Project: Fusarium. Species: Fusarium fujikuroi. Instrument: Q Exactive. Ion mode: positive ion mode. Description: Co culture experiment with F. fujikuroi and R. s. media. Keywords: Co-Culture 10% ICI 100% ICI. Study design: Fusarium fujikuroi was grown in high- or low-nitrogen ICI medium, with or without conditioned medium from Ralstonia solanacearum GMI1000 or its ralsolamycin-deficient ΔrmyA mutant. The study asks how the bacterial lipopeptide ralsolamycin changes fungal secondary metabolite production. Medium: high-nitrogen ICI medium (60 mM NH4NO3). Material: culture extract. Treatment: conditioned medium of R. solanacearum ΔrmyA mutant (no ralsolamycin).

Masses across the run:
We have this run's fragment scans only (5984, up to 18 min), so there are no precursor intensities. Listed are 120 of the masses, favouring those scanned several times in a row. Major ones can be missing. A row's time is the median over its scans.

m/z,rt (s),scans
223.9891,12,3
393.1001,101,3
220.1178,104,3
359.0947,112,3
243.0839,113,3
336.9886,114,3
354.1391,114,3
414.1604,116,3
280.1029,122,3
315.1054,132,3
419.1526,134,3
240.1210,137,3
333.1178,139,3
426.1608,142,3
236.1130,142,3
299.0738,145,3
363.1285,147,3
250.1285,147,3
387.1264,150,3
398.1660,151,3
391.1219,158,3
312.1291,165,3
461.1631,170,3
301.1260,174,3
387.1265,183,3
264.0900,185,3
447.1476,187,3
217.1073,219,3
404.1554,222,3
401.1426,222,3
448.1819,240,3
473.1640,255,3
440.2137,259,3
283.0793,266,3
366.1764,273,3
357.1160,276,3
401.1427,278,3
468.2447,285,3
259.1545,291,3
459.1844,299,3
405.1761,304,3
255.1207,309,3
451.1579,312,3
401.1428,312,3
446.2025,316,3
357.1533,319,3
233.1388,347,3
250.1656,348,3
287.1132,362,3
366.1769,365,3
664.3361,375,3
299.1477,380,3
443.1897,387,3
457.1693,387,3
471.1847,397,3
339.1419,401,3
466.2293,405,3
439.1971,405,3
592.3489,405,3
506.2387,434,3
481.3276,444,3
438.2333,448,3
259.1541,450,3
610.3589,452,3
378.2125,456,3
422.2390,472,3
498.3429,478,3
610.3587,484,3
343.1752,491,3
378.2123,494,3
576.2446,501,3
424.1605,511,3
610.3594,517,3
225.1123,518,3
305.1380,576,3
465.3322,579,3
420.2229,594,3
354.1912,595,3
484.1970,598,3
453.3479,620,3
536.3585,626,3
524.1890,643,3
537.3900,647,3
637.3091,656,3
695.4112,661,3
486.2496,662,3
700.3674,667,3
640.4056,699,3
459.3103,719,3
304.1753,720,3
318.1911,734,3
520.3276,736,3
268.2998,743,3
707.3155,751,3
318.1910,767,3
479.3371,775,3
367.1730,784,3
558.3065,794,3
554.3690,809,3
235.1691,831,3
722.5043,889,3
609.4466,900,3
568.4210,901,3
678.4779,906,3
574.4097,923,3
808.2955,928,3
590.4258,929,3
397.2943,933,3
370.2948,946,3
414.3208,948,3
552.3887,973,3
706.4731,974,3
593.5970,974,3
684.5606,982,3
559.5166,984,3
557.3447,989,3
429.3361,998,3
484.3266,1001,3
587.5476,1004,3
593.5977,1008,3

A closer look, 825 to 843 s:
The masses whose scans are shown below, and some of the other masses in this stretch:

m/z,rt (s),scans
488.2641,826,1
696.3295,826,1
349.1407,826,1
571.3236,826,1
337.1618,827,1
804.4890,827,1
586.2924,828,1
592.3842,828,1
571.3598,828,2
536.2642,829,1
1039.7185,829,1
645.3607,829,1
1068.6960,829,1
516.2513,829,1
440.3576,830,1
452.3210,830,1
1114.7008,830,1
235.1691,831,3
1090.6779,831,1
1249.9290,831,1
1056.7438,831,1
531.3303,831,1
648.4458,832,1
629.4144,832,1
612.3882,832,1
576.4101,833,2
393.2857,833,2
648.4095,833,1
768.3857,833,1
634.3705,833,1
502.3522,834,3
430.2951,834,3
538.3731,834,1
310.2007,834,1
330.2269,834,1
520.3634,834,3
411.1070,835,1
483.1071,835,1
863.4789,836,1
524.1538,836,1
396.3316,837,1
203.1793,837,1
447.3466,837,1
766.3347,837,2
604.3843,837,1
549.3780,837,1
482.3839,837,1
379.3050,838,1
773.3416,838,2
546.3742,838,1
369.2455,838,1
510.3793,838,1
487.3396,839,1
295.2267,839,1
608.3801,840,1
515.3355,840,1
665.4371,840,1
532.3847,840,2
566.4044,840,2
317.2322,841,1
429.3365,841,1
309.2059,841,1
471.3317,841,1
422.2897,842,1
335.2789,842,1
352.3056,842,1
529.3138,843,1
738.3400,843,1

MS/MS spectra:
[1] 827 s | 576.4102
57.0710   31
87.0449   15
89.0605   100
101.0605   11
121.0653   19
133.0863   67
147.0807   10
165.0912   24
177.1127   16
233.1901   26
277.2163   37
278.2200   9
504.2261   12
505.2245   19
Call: The ion is C30H58NO9+. Confidence 0.99.
Peak assignments:
- m/z 57.0710 C4H9+
- m/z 87.0449 C4H7O2+
- m/z 89.0605 C4H9O2+
- m/z 101.0605 C5H9O2+
- m/z 121.0653 C8H9O+
- m/z 133.0863 C6H13O3+
- m/z 147.0807 C10H11O+
- m/z 165.0912 C10H13O2+
- m/z 177.1127 C8H17O4+
- m/z 233.1901 C16H25O+
- m/z 277.2163 C18H29O2+

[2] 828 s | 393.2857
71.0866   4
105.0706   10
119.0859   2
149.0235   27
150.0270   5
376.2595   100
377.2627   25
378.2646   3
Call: Best ion formula, uncertain: C21H37N4O3+. Confidence 0.64.
Peak assignments:
- m/z 71.0866 C5H11+
- m/z 105.0706 C8H9+
- m/z 149.0235 C8H5O3+
- m/z 376.2595 C21H34N3O3+ (loss of NH3)
Structure candidates for C21H33N3O3 [M+NH4]+, most likely first:
- CC(C)(C)C(=O)Nc1cc(NC(=O)C(C)(C)C)cc(NC(=O)C(C)(C)C)c1 0.25
- other 0.75

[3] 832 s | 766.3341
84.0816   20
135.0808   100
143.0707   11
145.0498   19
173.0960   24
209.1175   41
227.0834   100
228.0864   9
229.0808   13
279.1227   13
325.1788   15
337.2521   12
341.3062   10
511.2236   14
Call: Fragments with one fitting formula: 84.0816 C5H10N+. Possible markers: 84.0816 (lysine or pipecolate immonium). No confident formula. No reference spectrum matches.

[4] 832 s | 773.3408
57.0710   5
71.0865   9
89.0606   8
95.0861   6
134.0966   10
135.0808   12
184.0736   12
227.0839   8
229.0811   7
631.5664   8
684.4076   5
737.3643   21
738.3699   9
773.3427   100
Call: Losses from the precursor: HCl to 737.3643. Fragments with one fitting formula: 134.0966 C9H12N+, 95.0861 C7H11+, 89.0606 C4H9O2+, 71.0865 C5H11+, 57.0710 C4H9+. Possible markers: 89.0606 (polyethylene glycol unit). No confident formula. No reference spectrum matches.

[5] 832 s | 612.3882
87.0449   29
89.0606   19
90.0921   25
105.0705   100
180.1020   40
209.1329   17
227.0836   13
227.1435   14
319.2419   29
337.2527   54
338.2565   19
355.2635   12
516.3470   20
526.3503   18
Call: Ion C36H54NO7+, likely [M+H]+ of C36H53NO7; structure open. Confidence 0.81.
Peak assignments:
- m/z 87.0449 C4H7O2+
- m/z 90.0921 C4H12NO+
- m/z 105.0705 C8H9+
- m/z 180.1020 C10H14NO2+
- m/z 209.1329 C16H17+
- m/z 227.1435 C16H19O+
- m/z 319.2419 C24H31+
- m/z 337.2527 C24H33O+
- m/z 355.2635 C24H35O2+

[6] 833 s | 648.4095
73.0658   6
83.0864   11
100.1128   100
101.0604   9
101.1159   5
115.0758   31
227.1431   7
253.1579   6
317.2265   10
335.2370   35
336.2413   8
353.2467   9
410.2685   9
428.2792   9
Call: Fragments with one fitting formula: 101.0604 C5H9O2+, 100.1128 C6H14N+, 83.0864 C6H11+, 73.0658 C4H9O+. No confident formula. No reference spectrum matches.

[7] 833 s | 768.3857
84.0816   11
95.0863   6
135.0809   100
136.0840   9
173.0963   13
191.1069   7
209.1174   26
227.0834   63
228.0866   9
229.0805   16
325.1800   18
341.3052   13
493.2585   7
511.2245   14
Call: Fragments with one fitting formula: 95.0863 C7H11+, 84.0816 C5H10N+. No confident formula. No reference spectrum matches.

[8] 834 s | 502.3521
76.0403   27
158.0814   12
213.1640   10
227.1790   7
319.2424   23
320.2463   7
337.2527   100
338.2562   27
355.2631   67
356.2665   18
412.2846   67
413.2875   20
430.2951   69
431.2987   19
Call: The ion is C30H48NO5+. Confidence 0.91.
Peak assignments:
- m/z 76.0403 C2H6NO2+
- m/z 158.0814 C7H12NO3+
- m/z 213.1640 C16H21+
- m/z 227.1790 C17H23+
- m/z 337.2527 C24H33O+
- m/z 355.2631 C24H35O2+
- m/z 412.2846 C26H38NO3+ (loss of C4H10O2)
- m/z 430.2951 C26H40NO4+ (loss of C4H8O)

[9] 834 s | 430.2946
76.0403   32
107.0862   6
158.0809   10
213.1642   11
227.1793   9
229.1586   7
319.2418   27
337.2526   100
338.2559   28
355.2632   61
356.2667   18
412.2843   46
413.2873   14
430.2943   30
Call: The ion is C26H40NO4+. Confidence 1.00. Likely class: Steroids and steroid derivatives.
Peak assignments:
- m/z 76.0403 C2H6NO2+
- m/z 107.0862 C8H11+
- m/z 158.0809 C7H12NO3+
- m/z 213.1642 C16H21+
- m/z 227.1793 C17H23+
- m/z 229.1586 C16H21O+
- m/z 319.2418 C24H31+
- m/z 337.2526 C24H33O+ (loss of C2H7NO3)
- m/z 355.2632 C24H35O2+ (loss of C2H5NO2)
- m/z 412.2843 C26H38NO3+ (loss of H2O)
- m/z 430.2943 C26H40NO4+ (precursor)

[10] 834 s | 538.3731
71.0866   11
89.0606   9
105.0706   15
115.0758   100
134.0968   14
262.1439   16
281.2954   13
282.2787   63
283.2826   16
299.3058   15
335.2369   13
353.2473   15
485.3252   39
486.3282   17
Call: Best ion formula, uncertain: C30H52NO7+. Confidence 0.72.
Peak assignments:
- m/z 71.0866 C5H11+
- m/z 105.0706 C8H9+
- m/z 115.0758 C6H11O2+
- m/z 262.1439 C15H20NO3+
- m/z 282.2787 C18H36NO+
- m/z 485.3252 C30H45O5+ (loss of 2 H2O + NH3)

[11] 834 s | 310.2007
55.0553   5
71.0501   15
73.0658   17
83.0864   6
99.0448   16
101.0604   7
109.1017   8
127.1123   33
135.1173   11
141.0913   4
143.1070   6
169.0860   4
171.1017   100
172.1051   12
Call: Ion C17H28NO4+, likely [M+NH4]+ of C17H24O4; structure open. Confidence 0.84.
Peak assignments:
- m/z 55.0553 C4H7+
- m/z 71.0501 C4H7O+
- m/z 73.0658 C4H9O+
- m/z 83.0864 C6H11+
- m/z 99.0448 C5H7O2+
- m/z 101.0604 C5H9O2+
- m/z 109.1017 C8H13+
- m/z 127.1123 C8H15O+
- m/z 135.1173 C10H15+
- m/z 143.1070 C8H15O2+
- m/z 171.1017 C9H15O3+

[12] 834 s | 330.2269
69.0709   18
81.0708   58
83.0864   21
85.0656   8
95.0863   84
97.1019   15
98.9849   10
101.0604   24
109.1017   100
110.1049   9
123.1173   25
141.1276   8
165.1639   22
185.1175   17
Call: Ion C17H32NO5+, likely [M+NH4]+ of C17H28O5; structure open. Confidence 0.82.
Peak assignments:
- m/z 69.0709 C5H9+
- m/z 81.0708 C6H9+
- m/z 83.0864 C6H11+
- m/z 85.0656 C5H9O+
- m/z 95.0863 C7H11+
- m/z 97.1019 C7H13+
- m/z 101.0604 C5H9O2+
- m/z 109.1017 C8H13+
- m/z 123.1173 C9H15+
- m/z 141.1276 C9H17O+
- m/z 165.1639 C12H21+
- m/z 185.1175 C10H17O3+

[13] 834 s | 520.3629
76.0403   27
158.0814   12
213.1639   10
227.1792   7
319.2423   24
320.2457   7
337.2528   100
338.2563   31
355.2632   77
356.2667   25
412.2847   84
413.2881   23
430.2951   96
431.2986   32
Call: Best ion formula, uncertain: C30H50NO6+. Confidence 0.65.
Peak assignments:
- m/z 76.0403 C2H6NO2+
- m/z 158.0814 C7H12NO3+
- m/z 213.1639 C16H21+
- m/z 227.1792 C17H23+
- m/z 355.2632 C24H35O2+
- m/z 412.2847 C23H40O6+•
- m/z 430.2951 C26H40NO4+ (loss of C4H10O2)

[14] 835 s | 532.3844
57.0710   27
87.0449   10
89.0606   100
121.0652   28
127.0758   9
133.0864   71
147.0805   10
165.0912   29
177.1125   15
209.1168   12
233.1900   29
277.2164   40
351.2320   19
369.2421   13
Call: [M+NH4]+ of C28H50O8, probably CC(C)(C)CC(C)(C)c1ccc(OCCOCCOCCOCCOCCOCCOCCO)cc1. Confidence 0.76. Likely class: Benzene and substituted derivatives.
Peak assignments:
- m/z 57.0710 C4H9+ from *C(C)(C)C
- m/z 87.0449 C4H7O2+
- m/z 121.0652 C8H9O+
- m/z 127.0758 C7H11O2+
- m/z 147.0805 C10H11O+
- m/z 165.0912 C10H13O2+
- m/z 209.1168 C12H17O3+
- m/z 233.1900 C16H25O+ from *CCOc1ccc(C(C)(C)CC(C)(C)C)cc1
- m/z 277.2164 C18H29O2+ from *CCOCCOc1ccc(C(C)(C)CC(C)(C)C)cc1
Structure candidates for C28H50O8 [M+NH4]+, most likely first:
- CC(C)(C)CC(C)(C)c1ccc(OCCOCCOCCOCCOCCOCCOCCO)cc1 0.76
- other 0.24

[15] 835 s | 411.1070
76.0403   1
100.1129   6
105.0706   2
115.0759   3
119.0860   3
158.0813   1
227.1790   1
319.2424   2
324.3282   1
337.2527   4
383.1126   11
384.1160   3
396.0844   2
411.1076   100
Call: Best ion formula, uncertain: C22H19O8+. Another ion of the same compound would help confirm this. Confidence 0.69.
Peak assignments:
- m/z 105.0706 C8H9+
- m/z 115.0759 C6H11O2+
- m/z 119.0860 C9H11+
- m/z 383.1126 C21H19O7+ (loss of CO)
- m/z 396.0844 C21H16O8+•
- m/z 411.1076 C22H19O8+ (precursor)

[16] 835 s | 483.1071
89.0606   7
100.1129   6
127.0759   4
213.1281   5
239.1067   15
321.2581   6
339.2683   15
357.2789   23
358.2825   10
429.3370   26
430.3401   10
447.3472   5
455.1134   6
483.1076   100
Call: Losses from the precursor: CO to 455.1134. Fragments with one fitting formula: 100.1129 C6H14N+, 89.0606 C4H9O2+. Possible markers: 89.0606 (polyethylene glycol unit). No confident formula. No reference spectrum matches.

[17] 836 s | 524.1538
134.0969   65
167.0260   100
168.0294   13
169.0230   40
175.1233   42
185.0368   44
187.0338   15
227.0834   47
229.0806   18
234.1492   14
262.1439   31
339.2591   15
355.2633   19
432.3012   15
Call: Fragments with one fitting formula: 134.0969 C9H12N+. No confident formula. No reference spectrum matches.

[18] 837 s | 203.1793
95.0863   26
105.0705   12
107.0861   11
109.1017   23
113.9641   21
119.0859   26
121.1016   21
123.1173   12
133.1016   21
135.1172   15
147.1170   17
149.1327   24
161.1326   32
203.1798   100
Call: The ion is C15H23+. Confidence 1.00.
Peak assignments:
- m/z 95.0863 C7H11+
- m/z 105.0705 C8H9+ (loss of C7H14)
- m/z 107.0861 C8H11+ (loss of C7H12)
- m/z 109.1017 C8H13+ (loss of C7H10)
- m/z 119.0859 C9H11+ (loss of C6H12)
- m/z 121.1016 C9H13+ (loss of C6H10)
- m/z 123.1173 C9H15+ (loss of C6H8)
- m/z 133.1016 C10H13+ (loss of C5H10)
- m/z 135.1172 C10H15+ (loss of C5H8)
- m/z 147.1170 C11H15+ (loss of C4H8)
- m/z 149.1327 C11H17+ (loss of C4H6)
- m/z 161.1326 C12H17+ (loss of C3H6)
- m/z 203.1798 C15H23+ (precursor)

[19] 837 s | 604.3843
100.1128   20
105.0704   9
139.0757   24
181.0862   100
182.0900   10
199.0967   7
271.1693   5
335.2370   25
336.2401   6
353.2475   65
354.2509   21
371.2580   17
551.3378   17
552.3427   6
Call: Best ion formula, uncertain: C34H54NO8+. Confidence 0.84.
Peak assignments:
- m/z 105.0704 C8H9+
- m/z 139.0757 C8H11O2+
- m/z 181.0862 C10H13O3+
- m/z 199.0967 C10H15O4+
- m/z 271.1693 C18H23O2+
- m/z 335.2370 C24H31O+
- m/z 353.2475 C24H33O2+
- m/z 371.2580 C24H35O3+
- m/z 551.3378 C34H47O6+ (loss of 2 H2O + NH3)

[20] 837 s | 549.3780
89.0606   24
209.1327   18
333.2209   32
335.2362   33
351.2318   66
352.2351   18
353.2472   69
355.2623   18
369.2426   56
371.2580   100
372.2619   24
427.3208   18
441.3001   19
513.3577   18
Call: Best ion formula, uncertain: C32H53O7+. Another ion of the same compound would help confirm this. Much of the strong signal is not assigned to this ion.

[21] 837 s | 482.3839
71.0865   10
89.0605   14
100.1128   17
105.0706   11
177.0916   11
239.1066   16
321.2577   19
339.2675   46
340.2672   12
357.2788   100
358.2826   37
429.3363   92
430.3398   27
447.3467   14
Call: The ion is C28H52NO5+. Much of the strong signal is not assigned to this ion.

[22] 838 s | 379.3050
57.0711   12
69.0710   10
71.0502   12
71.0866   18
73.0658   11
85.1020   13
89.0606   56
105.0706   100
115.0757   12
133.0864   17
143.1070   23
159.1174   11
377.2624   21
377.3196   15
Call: Best ion formula, uncertain: C20H43O6+. Confidence 0.69.
Peak assignments:
- m/z 57.0711 C4H9+
- m/z 69.0710 C5H9+
- m/z 71.0502 C4H7O+
- m/z 71.0866 C5H11+
- m/z 73.0658 C4H9O+
- m/z 85.1020 C6H13+
- m/z 89.0606 C4H9O2+
- m/z 105.0706 C8H9+
- m/z 115.0757 C6H11O2+
- m/z 133.0864 C6H13O3+
- m/z 143.1070 C8H15O2+
- m/z 159.1174 C12H15+
Structure candidates for C20H42O6 [M+H]+, most likely first:
- 2-[2-[2-[2-(2-decoxyethoxy)ethoxy]ethoxy]ethoxy]ethanol, CCCCCCCCCCOCCOCCOCCOCCOCCO 0.26
- other 0.74

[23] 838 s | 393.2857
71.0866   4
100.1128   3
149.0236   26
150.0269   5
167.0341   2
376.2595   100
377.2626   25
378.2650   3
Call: Best ion formula, uncertain: C21H37N4O3+. Confidence 0.64.
Peak assignments:
- m/z 149.0236 C8H5O3+
- m/z 376.2595 C21H34N3O3+ (loss of NH3)
Structure candidates for C21H33N3O3 [M+NH4]+, most likely first:
- CC(C)(C)C(=O)Nc1cc(NC(=O)C(C)(C)C)cc(NC(=O)C(C)(C)C)c1 0.25
- other 0.75

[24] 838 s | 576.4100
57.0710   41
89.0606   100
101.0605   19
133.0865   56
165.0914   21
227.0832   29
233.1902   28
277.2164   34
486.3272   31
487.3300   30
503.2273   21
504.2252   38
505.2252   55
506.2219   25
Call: Best ion formula, uncertain: C30H58NO9+. Confidence 0.54.
Peak assignments:
- m/z 57.0710 C4H9+
- m/z 89.0606 C4H9O2+
- m/z 101.0605 C5H9O2+
- m/z 133.0865 C6H13O3+
- m/z 165.0914 C10H13O2+
- m/z 233.1902 C16H25O+
- m/z 277.2164 C18H29O2+
- m/z 487.3300 C26H47O8+ (loss of C4H11NO)
Structure candidates for C30H54O9 [M+NH4]+, most likely first:
- CCCCCCCCc1ccc(OCCOCCOCCOCCOCCOCCOCCOCCO)cc1 0.13
- other 0.87

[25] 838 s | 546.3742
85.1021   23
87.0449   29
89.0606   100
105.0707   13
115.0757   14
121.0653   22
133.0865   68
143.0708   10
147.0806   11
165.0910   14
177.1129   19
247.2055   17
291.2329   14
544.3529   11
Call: Fragments with one fitting formula: 105.0707 C8H9+, 89.0606 C4H9O2+, 87.0449 C4H7O2+, 85.1021 C6H13+. Possible markers: 89.0606 (polyethylene glycol unit). No confident formula. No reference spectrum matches.

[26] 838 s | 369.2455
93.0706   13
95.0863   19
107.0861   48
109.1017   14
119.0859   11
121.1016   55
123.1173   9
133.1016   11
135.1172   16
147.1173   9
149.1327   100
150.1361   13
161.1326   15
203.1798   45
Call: Ranked ion formulas (unconfirmed): C21H37O3S+ 0.77. Under C21H37O3S+: peaks explained: 203.1798 C15H23+, 161.1326 C12H17+, 149.1327 C11H17+, 147.1173 C11H15+, 135.1172 C10H15+, 133.1016 C10H13+, 123.1173 C9H15+, 121.1016 C9H13+, 119.0859 C9H11+, 109.1017 C8H13+, 107.0861 C8H11+, 95.0863 C7H11+, 93.0706 C7H9+. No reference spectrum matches.

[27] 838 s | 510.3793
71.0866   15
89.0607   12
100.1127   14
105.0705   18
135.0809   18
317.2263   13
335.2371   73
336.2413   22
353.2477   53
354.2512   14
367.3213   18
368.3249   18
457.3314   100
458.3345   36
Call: Best ion formula, uncertain: C29H52NO6+. Confidence 0.64.
Peak assignments:
- m/z 71.0866 C5H11+
- m/z 100.1127 C6H14N+
- m/z 105.0705 C8H9+
- m/z 135.0809 C9H11O+
- m/z 367.3213 C23H43O3+
- m/z 457.3314 C29H45O4+ (loss of 2 H2O + NH3)

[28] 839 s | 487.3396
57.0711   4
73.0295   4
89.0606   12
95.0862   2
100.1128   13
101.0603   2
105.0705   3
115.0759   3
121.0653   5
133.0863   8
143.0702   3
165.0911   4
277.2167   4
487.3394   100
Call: The ion is C28H48NaO5+. Confidence 0.96. Likely class: Steroids and steroid derivatives. Another ion of the same compound would help confirm this.
Peak assignments:
- m/z 57.0711 C4H9+
- m/z 73.0295 C3H5O2+
- m/z 95.0862 C7H11+
- m/z 101.0603 C5H9O2+
- m/z 105.0705 C8H9+
- m/z 115.0759 C6H11O2+
- m/z 121.0653 C8H9O+
- m/z 165.0911 C10H13O2+
- m/z 487.3394 C28H48NaO5+ (precursor)

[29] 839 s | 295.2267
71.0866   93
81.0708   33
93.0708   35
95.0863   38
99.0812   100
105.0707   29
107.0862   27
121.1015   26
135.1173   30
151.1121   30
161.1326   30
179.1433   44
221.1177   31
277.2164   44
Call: Tentatively the lipid FA 18:3;O (C18H30O3, [M+H]+). Confidence 0.53.
Peak assignments:
- m/z 71.0866 C5H11+
- m/z 81.0708 C6H9+
- m/z 93.0708 C7H9+
- m/z 95.0863 C7H11+
- m/z 99.0812 C6H11O+
- m/z 105.0707 C8H9+
- m/z 107.0862 C8H11+
- m/z 121.1015 C9H13+
- m/z 135.1173 C10H15+
- m/z 151.1121 C10H15O+
- m/z 161.1326 C12H17+
- m/z 179.1433 C12H19O+
- m/z 277.2164 C18H29O2+ (loss of H2O)

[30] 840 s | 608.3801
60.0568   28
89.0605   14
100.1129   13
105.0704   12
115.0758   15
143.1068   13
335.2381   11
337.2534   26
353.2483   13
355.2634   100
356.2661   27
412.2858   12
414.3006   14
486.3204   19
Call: Ion C33H54NO9+, likely [M+H]+ of C33H53NO9; structure open. Confidence 0.74.
Peak assignments:
- m/z 100.1129 C6H14N+
- m/z 105.0704 C8H9+
- m/z 115.0758 C6H11O2+
- m/z 143.1068 C8H15O2+
- m/z 337.2534 C24H33O+
- m/z 353.2483 C24H33O2+
- m/z 355.2634 C24H35O2+
- m/z 412.2858 C26H38NO3+
- m/z 414.3006 C26H40NO3+

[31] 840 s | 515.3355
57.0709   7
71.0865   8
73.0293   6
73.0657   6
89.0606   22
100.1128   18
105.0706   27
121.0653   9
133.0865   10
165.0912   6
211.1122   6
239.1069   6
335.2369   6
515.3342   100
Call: Fragments with one fitting formula: 105.0706 C8H9+, 100.1128 C6H14N+, 89.0606 C4H9O2+, 73.0657 C4H9O+, 73.0293 C3H5O2+, 71.0865 C5H11+, 57.0709 C4H9+. Possible markers: 89.0606 (polyethylene glycol unit). No confident formula. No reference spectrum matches.

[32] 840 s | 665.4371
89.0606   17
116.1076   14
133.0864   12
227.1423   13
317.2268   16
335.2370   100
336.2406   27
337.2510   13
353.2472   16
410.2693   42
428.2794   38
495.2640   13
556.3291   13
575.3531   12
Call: Fragments with one fitting formula: 89.0606 C4H9O2+. Possible markers: 89.0606 (polyethylene glycol unit). No confident formula. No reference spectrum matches.

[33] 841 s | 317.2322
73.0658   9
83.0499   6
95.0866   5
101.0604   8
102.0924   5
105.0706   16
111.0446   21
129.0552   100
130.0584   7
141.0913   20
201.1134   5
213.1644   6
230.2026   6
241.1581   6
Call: Ion C17H33O5+, likely [M+H]+ of C17H32O5; structure open. Confidence 0.78. Likely class: Fatty Acyls.
Peak assignments:
- m/z 73.0658 C4H9O+
- m/z 83.0499 C5H7O+
- m/z 95.0866 C7H11+
- m/z 101.0604 C5H9O2+
- m/z 105.0706 C8H9+
- m/z 111.0446 C6H7O2+
- m/z 129.0552 C6H9O3+
- m/z 141.0913 C8H13O2+
- m/z 201.1134 C10H17O4+
- m/z 213.1644 C16H21+
Structure candidates for C17H32O5 [M+H]+, most likely first:
- 1-O-butyl 6-O-(5-methoxy-3-methylpentyl) hexanedioate, CCCCOC(=O)CCCCC(=O)OCCC(C)CCOC 0.14
- 6-O-(4-methoxy-2-methylbutyl) 1-O-pentyl hexanedioate, CCCCCOC(=O)CCCCC(=O)OCC(C)CCOC 0.05
- 6-O-(2-hydroxyethyl) 1-O-nonyl hexanedioate, CCCCCCCCCOC(=O)CCCCC(=O)OCCO 0.04
- 1-O-(2-hydroxyethyl) 6-O-(2-methyloctyl) hexanedioate, CCCCCCC(C)COC(=O)CCCCC(=O)OCCO 0.04
- other 0.73

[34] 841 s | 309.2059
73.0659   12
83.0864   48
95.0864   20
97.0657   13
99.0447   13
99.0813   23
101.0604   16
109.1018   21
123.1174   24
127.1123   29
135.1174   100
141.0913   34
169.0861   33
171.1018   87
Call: Ion C18H29O4+, likely [M+H]+ of C18H28O4; structure open. Confidence 0.83.
Peak assignments:
- m/z 73.0659 C4H9O+
- m/z 83.0864 C6H11+
- m/z 95.0864 C7H11+
- m/z 97.0657 C6H9O+
- m/z 99.0447 C5H7O2+
- m/z 99.0813 C6H11O+
- m/z 101.0604 C5H9O2+
- m/z 109.1018 C8H13+
- m/z 123.1174 C9H15+
- m/z 127.1123 C8H15O+
- m/z 135.1174 C10H15+
- m/z 141.0913 C8H13O2+
- m/z 169.0861 C9H13O3+
- m/z 171.1018 C9H15O3+

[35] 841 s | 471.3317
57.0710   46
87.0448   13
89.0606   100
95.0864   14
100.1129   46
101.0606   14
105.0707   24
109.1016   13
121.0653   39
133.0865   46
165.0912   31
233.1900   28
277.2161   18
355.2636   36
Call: Ion C26H47O7+, likely [M+H]+ of C26H46O7; structure open. Confidence 0.86.
Peak assignments:
- m/z 57.0710 C4H9+
- m/z 87.0448 C4H7O2+
- m/z 95.0864 C7H11+
- m/z 101.0606 C5H9O2+
- m/z 105.0707 C8H9+
- m/z 109.1016 C8H13+
- m/z 121.0653 C8H9O+
- m/z 165.0912 C10H13O2+
- m/z 233.1900 C16H25O+
- m/z 277.2161 C18H29O2+
- m/z 355.2636 C24H35O2+
Structure candidates for C26H46O7 [M+H]+, most likely first:
- CCCCCCCCc1ccc(OCCOCCOCCOCCOCCOCCO)cc1 0.12
- CC(C)(C)CC(C)(C)c1ccc(OCCOCCOCCOCCOCCOCCO)cc1 0.09
- other 0.79

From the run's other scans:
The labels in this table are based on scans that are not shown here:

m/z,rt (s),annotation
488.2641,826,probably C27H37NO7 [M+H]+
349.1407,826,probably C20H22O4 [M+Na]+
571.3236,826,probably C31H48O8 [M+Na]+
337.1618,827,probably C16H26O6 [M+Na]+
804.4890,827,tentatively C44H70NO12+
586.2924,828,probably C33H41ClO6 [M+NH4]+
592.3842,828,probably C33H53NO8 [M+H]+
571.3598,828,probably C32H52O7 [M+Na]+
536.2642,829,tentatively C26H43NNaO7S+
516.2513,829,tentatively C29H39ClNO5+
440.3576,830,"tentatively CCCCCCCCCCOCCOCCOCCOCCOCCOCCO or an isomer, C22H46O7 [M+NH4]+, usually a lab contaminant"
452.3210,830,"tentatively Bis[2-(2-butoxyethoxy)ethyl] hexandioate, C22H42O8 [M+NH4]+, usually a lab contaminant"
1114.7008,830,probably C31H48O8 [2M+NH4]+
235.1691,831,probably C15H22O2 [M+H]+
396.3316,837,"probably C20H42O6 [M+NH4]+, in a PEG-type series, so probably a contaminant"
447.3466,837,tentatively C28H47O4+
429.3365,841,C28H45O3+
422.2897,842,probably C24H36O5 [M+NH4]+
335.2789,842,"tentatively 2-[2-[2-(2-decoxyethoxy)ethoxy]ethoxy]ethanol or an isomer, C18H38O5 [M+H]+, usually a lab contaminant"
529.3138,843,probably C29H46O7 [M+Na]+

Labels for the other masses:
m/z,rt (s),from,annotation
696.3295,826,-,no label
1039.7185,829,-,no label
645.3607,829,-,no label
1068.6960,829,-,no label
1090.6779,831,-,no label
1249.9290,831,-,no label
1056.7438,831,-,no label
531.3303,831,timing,probably [M+H-H2O]+ of the molecule that gives 1114.7008 (C31H48O8)
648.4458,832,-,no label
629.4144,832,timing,probably [M+NH4]+ of the molecule that gives 612.3882 (C36H53NO7)
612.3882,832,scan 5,probably C36H53NO7 [M+H]+
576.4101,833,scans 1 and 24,"C30H58NO9+, in a PEG-type series, so probably a contaminant"
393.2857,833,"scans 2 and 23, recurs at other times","tentatively C21H37N4O3+ (perhaps background, or a peak's tail)"
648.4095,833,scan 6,no label
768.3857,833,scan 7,no label
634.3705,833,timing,probably [M+Na]+ of the molecule that gives 612.3882 (C36H53NO7)
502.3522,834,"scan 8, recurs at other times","C30H48NO5+ (perhaps background, or a peak's tail)"
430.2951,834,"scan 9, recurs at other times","C26H40NO4+ (perhaps background, or a peak's tail)"
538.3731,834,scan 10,tentatively C30H52NO7+
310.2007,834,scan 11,probably C17H24O4 [M+NH4]+
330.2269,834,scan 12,probably C17H28O5 [M+NH4]+
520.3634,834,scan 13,tentatively C30H50NO6+
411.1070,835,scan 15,tentatively C22H19O8+
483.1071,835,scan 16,no label
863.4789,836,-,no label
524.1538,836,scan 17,no label
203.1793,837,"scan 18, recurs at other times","C15H23+ (perhaps background, or a peak's tail)"
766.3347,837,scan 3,no label
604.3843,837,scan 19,tentatively C34H54NO8+
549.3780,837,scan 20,tentatively C32H53O7+ (the spectrum may be mixed)
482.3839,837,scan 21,probably C28H52NO5+ (the spectrum may be mixed)
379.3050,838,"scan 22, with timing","probably [M+H]+ of the molecule that gives 396.3316 (C20H42O6), in a PEG-type series, so probably a contaminant"
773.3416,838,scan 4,no label
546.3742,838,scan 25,no label
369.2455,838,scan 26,no label
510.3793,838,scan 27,tentatively C29H52NO6+
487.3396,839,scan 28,probably C28H48NaO5+
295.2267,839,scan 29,"tentatively FA 18:3;O, C18H30O3 [M+H]+"
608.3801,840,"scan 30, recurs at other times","probably C33H53NO9 [M+H]+ (perhaps background, or a peak's tail)"
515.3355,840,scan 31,no label
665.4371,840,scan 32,no label
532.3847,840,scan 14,"likely CC(C)(C)CC(C)(C)c1ccc(OCCOCCOCCOCCOCCOCCOCCO)cc1, C28H50O8 [M+NH4]+, usually a lab contaminant"
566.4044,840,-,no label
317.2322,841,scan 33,probably C17H32O5 [M+H]+
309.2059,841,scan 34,probably C18H28O4 [M+H]+
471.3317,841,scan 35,probably C26H46O7 [M+H]+
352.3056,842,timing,"probably [M+NH4]+ of the molecule that gives 335.2789 (C18H38O5), usually a lab contaminant"
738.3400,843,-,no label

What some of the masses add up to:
- At 830 s, 2 masses probably come from one molecule, C31H48O8: 1114.7008 [2M+NH4]+ and 531.3303 [M+H-H2O]+.
- At 832 s, 3 masses probably come from one molecule, C36H53NO7: 612.3882 [M+H]+, 634.3705 [M+Na]+ and 629.4144 [M+NH4]+.
- At 837 s, 2 masses probably come from one molecule, C20H42O6, in a PEG-type series, so probably a contaminant: 396.3316 [M+NH4]+ and 379.3050 [M+H]+.
- At 842 s, 2 masses probably come from one molecule, tentatively 2-[2-[2-(2-decoxyethoxy)ethoxy]ethoxy]ethanol or an isomer (C18H38O5), usually a lab contaminant: 335.2789 [M+H]+ and 352.3056 [M+NH4]+.